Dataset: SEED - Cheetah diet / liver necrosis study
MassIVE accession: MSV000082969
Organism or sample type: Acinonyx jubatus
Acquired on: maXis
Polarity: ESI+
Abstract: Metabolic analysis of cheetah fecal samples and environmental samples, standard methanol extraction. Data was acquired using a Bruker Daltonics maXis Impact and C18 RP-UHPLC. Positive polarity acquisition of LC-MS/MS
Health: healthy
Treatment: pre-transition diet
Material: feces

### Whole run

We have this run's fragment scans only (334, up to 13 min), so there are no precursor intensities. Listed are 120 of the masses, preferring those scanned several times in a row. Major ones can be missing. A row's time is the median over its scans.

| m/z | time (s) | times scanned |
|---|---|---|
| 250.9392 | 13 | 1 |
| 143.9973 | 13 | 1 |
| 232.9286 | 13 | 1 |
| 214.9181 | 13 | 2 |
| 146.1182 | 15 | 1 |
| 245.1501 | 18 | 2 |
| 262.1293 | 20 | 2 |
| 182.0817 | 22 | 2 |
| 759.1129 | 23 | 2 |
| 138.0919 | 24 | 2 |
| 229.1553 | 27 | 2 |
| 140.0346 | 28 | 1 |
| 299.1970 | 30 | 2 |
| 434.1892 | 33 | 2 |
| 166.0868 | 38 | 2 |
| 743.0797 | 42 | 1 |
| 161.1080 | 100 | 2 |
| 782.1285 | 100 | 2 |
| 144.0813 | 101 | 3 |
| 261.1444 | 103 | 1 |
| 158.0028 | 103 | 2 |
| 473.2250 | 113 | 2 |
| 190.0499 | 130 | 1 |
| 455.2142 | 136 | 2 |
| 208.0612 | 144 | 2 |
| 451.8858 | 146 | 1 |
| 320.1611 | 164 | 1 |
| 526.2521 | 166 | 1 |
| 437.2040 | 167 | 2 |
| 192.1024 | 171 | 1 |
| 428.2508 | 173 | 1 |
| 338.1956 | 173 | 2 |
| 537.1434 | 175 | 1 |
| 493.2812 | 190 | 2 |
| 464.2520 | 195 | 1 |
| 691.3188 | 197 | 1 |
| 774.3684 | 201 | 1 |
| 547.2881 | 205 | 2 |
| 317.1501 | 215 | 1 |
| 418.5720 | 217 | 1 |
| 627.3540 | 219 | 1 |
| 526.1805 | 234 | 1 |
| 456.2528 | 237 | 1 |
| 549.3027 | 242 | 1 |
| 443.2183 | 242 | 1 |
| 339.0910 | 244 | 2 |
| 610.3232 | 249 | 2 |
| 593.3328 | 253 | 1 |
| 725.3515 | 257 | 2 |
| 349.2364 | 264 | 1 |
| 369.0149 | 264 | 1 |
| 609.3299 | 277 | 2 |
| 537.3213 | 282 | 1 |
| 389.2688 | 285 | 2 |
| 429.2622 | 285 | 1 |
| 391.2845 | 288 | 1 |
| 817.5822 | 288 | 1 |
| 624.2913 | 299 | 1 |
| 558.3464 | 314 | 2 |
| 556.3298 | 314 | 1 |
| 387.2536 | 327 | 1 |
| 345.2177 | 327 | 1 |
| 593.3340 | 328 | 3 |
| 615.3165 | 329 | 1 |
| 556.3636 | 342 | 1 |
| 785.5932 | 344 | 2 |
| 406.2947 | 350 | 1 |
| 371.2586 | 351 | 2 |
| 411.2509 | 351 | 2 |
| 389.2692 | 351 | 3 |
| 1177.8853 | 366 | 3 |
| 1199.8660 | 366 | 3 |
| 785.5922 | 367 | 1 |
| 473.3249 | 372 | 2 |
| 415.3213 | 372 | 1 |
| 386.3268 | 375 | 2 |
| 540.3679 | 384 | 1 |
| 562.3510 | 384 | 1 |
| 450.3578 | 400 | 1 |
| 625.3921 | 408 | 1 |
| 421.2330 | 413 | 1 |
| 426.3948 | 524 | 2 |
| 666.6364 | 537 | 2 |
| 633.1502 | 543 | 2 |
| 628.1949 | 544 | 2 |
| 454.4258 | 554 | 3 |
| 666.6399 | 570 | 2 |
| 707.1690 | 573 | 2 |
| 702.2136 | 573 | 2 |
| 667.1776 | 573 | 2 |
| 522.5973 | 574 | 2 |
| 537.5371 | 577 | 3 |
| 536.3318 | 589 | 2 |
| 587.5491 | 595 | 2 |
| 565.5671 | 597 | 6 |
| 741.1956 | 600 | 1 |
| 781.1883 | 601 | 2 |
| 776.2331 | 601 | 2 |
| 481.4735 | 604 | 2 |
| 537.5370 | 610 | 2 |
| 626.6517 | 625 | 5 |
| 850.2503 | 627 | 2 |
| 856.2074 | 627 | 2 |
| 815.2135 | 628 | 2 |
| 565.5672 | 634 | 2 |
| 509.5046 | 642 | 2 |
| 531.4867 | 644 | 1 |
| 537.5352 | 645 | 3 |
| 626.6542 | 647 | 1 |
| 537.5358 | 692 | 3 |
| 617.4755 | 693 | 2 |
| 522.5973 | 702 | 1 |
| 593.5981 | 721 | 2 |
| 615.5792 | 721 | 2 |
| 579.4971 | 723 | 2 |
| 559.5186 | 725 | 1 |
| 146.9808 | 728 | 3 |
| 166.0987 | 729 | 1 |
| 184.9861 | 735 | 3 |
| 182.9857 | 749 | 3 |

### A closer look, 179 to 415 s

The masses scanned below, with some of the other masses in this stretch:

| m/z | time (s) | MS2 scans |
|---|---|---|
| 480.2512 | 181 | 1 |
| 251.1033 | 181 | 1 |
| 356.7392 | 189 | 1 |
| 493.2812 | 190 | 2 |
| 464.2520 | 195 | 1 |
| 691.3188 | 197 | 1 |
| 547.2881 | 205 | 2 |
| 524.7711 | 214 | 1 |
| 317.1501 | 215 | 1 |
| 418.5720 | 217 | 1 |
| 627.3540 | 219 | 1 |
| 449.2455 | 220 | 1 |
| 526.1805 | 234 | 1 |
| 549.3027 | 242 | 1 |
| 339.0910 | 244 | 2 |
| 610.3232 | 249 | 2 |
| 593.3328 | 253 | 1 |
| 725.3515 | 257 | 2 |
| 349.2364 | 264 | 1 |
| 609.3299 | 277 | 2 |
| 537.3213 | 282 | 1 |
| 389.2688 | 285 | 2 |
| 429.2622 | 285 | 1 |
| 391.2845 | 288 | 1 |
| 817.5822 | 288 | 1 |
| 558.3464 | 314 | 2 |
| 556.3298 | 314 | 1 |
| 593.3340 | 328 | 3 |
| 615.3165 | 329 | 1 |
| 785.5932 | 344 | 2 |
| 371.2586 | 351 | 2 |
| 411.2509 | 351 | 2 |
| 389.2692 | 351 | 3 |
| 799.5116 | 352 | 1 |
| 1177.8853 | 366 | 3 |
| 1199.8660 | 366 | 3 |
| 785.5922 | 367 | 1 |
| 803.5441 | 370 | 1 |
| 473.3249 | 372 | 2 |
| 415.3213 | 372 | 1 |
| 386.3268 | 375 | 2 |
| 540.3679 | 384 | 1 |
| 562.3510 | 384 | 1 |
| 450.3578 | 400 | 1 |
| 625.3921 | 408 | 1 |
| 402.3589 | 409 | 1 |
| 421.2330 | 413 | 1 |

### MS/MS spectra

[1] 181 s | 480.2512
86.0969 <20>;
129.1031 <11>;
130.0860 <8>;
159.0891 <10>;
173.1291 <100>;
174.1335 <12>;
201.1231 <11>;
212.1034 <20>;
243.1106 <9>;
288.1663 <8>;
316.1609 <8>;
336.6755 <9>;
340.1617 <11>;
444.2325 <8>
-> Fragments with one fitting formula: 173.1291 C8H17N2O2+, 129.1031 C6H13N2O+, 86.0969 C5H12N+.

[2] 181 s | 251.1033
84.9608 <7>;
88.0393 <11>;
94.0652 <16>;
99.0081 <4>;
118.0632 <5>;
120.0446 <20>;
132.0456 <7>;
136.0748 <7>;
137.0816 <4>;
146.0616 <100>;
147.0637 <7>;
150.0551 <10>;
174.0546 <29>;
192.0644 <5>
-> The ion is C12H15N2O4+. This scan alone may not settle the call. Much of the strong signal is not assigned to this ion.

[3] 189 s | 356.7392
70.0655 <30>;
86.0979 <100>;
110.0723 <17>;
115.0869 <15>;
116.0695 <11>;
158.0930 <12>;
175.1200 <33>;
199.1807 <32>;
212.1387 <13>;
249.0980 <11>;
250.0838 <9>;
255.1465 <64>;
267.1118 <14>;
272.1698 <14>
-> Fragments with one fitting formula: 115.0869 C5H11N2O+, 70.0655 C4H8N+.

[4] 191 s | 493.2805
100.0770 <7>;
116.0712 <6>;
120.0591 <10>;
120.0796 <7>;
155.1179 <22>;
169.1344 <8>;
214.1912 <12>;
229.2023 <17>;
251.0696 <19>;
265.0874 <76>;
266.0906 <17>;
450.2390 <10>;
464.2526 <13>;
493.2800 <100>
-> C28H37N4O4+; most likely C28H36N4O4 as [M+H]+. No structure assigned.
Assigned peaks: 100.0770 C5H10NO+ | 116.0712 C5H10NO2+ | 155.1179 C8H15N2O+ | 169.1344 C9H17N2O+ | 214.1912 C11H24N3O+ | 229.2023 C11H25N4O+ | 251.0696 C14H9N3O2+• | 265.0874 C17H13O3+ | 450.2390 C26H32N3O4+ (C2H5N lost) | 493.2800 C28H37N4O4+ (precursor)
Ranked candidates for C28H36N4O4 [M+H]+: O=C1C2c3cc(ccc3OC2c2ccc(O)cc2)C2CC(O)=NCCCN1CCCCNCCCN2, p=0.27 | O=C1CC2NCCCNCCCCN(CCCN1)C(=O)C=Cc1ccc(O)c(c1)Oc1ccc2cc1, p=0.15 | O=C1CC2NCCCNCCCCN(CCCN1)C(=O)C1c3c(cccc32)OC1c1ccc(O)cc1, p=0.14 | something else, p=0.44

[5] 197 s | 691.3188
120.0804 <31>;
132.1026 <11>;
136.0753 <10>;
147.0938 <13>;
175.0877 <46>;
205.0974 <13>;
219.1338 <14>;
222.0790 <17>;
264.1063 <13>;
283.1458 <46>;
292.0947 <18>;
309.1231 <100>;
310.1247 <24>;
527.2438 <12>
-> Tentative composition C33H47N4O12+.
Assigned peaks: 120.0804 C8H10N+ | 132.1026 C6H14NO2+ | 136.0753 C8H10NO+ | 175.0877 C10H11N2O+ | 205.0974 C11H13N2O2+ | 219.1338 C9H19N2O4+ | 222.0790 C14H10N2O+• | 283.1458 C17H19N2O2+ | 292.0947 C13H14N3O5+ | 527.2438 C31H33N3O5+•

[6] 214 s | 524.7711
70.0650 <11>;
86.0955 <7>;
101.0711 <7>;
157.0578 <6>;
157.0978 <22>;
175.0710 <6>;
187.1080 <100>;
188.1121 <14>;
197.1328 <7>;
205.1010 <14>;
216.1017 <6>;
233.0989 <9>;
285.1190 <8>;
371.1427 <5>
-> Fragments with one fitting formula: 157.0978 C7H13N2O2+, 101.0711 C4H9N2O+, 70.0650 C4H8N+.

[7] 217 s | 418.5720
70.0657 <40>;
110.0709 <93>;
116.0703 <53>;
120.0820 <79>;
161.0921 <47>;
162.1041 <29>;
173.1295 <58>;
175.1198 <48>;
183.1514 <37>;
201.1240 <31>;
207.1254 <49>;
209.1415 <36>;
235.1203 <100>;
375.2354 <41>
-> Fragments with one fitting formula: 173.1295 C8H17N2O2+, 161.0921 C6H13N2O3+, 70.0657 C4H8N+.

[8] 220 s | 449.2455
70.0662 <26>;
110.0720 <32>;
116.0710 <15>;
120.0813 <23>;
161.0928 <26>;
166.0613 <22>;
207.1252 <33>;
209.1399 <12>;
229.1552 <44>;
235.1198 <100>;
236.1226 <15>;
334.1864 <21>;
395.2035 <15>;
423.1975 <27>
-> Reads as magnesium adduct ion (MgC17H37N4O8+).

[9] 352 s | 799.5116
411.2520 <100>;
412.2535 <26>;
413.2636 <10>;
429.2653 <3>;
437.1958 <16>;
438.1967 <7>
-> The ion is C48H72NaO8+. Class: Steroids and steroid derivatives.
Assigned peaks: 411.2520 C24H36NaO4+

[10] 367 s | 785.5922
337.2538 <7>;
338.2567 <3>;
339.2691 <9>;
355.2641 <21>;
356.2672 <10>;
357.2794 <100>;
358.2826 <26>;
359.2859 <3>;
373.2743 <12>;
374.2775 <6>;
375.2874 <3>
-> The ion is C48H81O8+.
Assigned peaks: 337.2538 C24H33O+ | 339.2691 C24H35O+ | 355.2641 C24H35O2+ | 357.2794 C24H37O2+ | 373.2743 C24H37O3+

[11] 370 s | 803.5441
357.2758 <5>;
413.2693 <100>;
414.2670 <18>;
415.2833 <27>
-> The ion is C48H76NaO8+.
Assigned peaks: 415.2833 C24H40NaO4+

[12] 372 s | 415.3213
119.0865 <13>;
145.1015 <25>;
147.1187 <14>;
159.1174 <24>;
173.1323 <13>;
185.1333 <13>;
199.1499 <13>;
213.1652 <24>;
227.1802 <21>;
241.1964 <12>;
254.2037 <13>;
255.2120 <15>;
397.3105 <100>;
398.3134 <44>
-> Putatively trihydroxycholestanoic acid (C27H46O5, [M+H-2H2O]+): C12CC(O)CCC1(C)C1CC(O)C3(C)C(C(C)CCCC(C)C(=O)O)CCC3C1C(O)C2.
Assigned peaks: 119.0865 C9H11+ | 145.1015 C11H13+ | 159.1174 C12H15+ | 173.1323 C13H17+ | 185.1333 C14H17+ | 213.1652 C16H21+ | 227.1802 C17H23+ | 241.1964 C18H25+ | 254.2037 C19H26+• | 255.2120 C19H27+ | 397.3105 C27H41O2+ (H2O lost)

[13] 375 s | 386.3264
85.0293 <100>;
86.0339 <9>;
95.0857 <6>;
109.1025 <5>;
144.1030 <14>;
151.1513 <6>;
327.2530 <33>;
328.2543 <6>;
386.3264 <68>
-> acylcarnitine; CAR 15:0; C22H43NO4; [M+H]+.
Assigned peaks: 85.0293 C4H5O2+ | 95.0857 C7H11+ | 109.1025 C8H13+ | 144.1030 C7H14NO2+ | 327.2530 C19H35O4+ (C3H9N lost) | 386.3264 C22H44NO4+ (precursor)

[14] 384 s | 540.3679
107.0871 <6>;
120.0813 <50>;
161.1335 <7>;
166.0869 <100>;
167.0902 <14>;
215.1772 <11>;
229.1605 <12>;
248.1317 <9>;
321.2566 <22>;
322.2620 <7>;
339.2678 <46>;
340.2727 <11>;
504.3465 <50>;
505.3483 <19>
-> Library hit: Phe-DCA; C33H49NO5; [M+H]+; CC(CCC(=O)NC(Cc1ccccc1)C(=O)O)C1CCC2C3CCC4CC(O)CCC4(C)C3CC(O)C12C. Could also be Phenylalanine conjugated chenodeoxycholic acid (CC(CCC(=O)NC(Cc1ccccc1)C(=O)O)C1CCC2C3C(O)CC4CC(O)CCC4(C)C3CCC12C).
Assigned peaks: 120.0813 C8H10N+ | 161.1335 C12H17+ | 166.0869 C9H12NO2+

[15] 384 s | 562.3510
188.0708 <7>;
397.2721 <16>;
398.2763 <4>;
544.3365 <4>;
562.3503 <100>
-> Comes out with scan 14, and together they fit one molecule, C33H49NO5, as [M+H]+ there and [M+Na]+ here. Phe-DCA, CC(CCC(=O)NC(Cc1ccccc1)C(=O)O)C1CCC2C3CCC4CC(O)CCC4(C)C3CC(O)C12C or a close isomer (C33H49NO5, [M+Na]+).
Assigned peaks: 188.0708 C11H10NO2+ | 397.2721 C24H38NaO3+ | 562.3503 C33H49NNaO5+ (precursor)
Ranked candidates for C33H49NO5 [M+Na]+: Phe-DCA, CC(CCC(=O)NC(Cc1ccccc1)C(=O)O)C1CCC2C3CCC4CC(O)CCC4(C)C3CC(O)C12C, p=0.48 | Phenylalanine conjugated chenodeoxycholic acid, CC(CCC(=O)NC(Cc1ccccc1)C(=O)O)C1CCC2C3C(O)CC4CC(O)CCC4(C)C3CCC12C, p=0.06 | CC(CCC(=O)NC(Cc1ccccc1)C(=O)O)C1CCC2C3C(O)CC4CCCCC4(C)C3CC(O)C12C (in silico), p=0.04 | something else, p=0.42

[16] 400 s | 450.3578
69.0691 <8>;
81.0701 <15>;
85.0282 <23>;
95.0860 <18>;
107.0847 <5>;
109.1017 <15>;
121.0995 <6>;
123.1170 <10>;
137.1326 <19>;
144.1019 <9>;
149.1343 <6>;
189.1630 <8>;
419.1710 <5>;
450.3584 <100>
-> The ion is C27H48NO4+.
Assigned peaks: 81.0701 C6H9+ | 85.0282 C4H5O2+ | 95.0860 C7H11+ | 109.1017 C8H13+ | 123.1170 C9H15+ | 137.1326 C10H17+ | 144.1019 C7H14NO2+ | 450.3584 C27H48NO4+ (precursor)

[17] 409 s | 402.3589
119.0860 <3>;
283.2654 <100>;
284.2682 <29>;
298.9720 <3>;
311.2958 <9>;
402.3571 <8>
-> The ion is C23H48NO4+.
Assigned peaks: 283.2654 C18H35O2+ | 311.2958 C20H39O2+ (C3H9NO2 lost) | 402.3571 C23H48NO4+ (precursor)

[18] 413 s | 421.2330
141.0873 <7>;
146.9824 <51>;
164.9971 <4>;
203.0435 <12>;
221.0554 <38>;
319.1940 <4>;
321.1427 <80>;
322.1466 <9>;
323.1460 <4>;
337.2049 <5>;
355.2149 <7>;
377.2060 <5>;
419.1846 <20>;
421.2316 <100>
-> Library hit: Tri(butoxyethyl)phosphate; C18H39O7P; [M+Na]+; CCCCOCCOP(=O)(OCCOCCCC)OCCOCCCC.
Assigned peaks: 146.9824 C2H5NaO4P+ | 221.0554 C6H15NaO5P+ | 421.2316 C18H39NaO7P+ (precursor)

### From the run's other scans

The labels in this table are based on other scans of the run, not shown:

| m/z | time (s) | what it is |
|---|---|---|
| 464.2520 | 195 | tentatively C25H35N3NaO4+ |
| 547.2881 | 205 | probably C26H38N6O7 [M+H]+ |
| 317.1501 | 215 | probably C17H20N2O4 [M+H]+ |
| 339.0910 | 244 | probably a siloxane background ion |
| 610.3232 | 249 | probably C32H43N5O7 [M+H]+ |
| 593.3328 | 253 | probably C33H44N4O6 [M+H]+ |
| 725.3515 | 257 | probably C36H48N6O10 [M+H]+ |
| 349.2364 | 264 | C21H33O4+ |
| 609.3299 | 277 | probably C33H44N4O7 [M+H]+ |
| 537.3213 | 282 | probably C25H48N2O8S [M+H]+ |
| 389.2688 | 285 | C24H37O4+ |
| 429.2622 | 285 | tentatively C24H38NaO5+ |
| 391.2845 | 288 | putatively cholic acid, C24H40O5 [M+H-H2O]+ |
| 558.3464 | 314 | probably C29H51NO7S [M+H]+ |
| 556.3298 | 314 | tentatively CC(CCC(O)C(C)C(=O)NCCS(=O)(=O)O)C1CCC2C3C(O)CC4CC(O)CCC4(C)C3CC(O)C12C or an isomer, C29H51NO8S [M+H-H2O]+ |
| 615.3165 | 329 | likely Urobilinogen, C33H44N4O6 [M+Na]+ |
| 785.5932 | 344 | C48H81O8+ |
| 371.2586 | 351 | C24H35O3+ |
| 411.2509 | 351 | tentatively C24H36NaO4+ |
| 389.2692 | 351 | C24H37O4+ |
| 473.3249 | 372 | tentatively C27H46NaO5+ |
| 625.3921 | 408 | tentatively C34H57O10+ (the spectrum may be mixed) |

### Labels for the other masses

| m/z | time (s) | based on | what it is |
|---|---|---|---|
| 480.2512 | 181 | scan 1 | not assigned |
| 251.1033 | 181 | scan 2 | probably C12H15N2O4+ (the spectrum may be mixed) |
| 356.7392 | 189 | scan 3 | not assigned |
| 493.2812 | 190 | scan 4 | probably C28H36N4O4 [M+H]+ |
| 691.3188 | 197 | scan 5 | tentatively C33H47N4O12+ |
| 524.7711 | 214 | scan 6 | not assigned |
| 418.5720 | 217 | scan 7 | not assigned |
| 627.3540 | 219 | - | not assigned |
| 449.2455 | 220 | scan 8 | probably a magnesium adduct ion |
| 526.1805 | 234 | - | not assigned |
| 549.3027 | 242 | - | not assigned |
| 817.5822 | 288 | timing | probably [2M+H]+ of the molecule that gives 391.2845 (putatively cholic acid) |
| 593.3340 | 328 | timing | probably [M+H]+ of the molecule that gives 615.3165 (likely Urobilinogen) |
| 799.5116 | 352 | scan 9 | C48H72NaO8+ |
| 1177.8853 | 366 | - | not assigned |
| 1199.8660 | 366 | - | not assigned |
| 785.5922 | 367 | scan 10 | C48H81O8+ |
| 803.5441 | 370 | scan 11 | C48H76NaO8+ |
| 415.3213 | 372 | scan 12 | putatively trihydroxycholestanoic acid, C27H46O5 [M+H-2H2O]+ |
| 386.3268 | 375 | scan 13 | CAR 15:0, C22H43NO4 [M+H]+ |
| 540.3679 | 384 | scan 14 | putatively Phe-DCA or an isomer, C33H49NO5 [M+H]+ |
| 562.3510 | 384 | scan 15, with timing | probably [M+Na]+ of the molecule that gives 540.3679 (putatively Phe-DCA or an isomer) |
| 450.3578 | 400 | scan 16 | C27H48NO4+ |
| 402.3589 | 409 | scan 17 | C23H48NO4+ |
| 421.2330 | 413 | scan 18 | putatively Tri(butoxyethyl)phosphate, C18H39O7P [M+Na]+, usually a lab contaminant |

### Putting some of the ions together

- At 288 s, 2 masses probably come from one molecule, putatively cholic acid (C24H40O5): 391.2845 [M+H-H2O]+ and 817.5822 [2M+H]+.
- At 329 s, 2 masses probably come from one molecule, likely Urobilinogen (C33H44N4O6): 615.3165 [M+Na]+ and 593.3340 [M+H]+.
- At 384 s, 2 masses probably come from one molecule, putatively Phe-DCA or an isomer (C33H49NO5): 540.3679 [M+H]+ and 562.3510 [M+Na]+.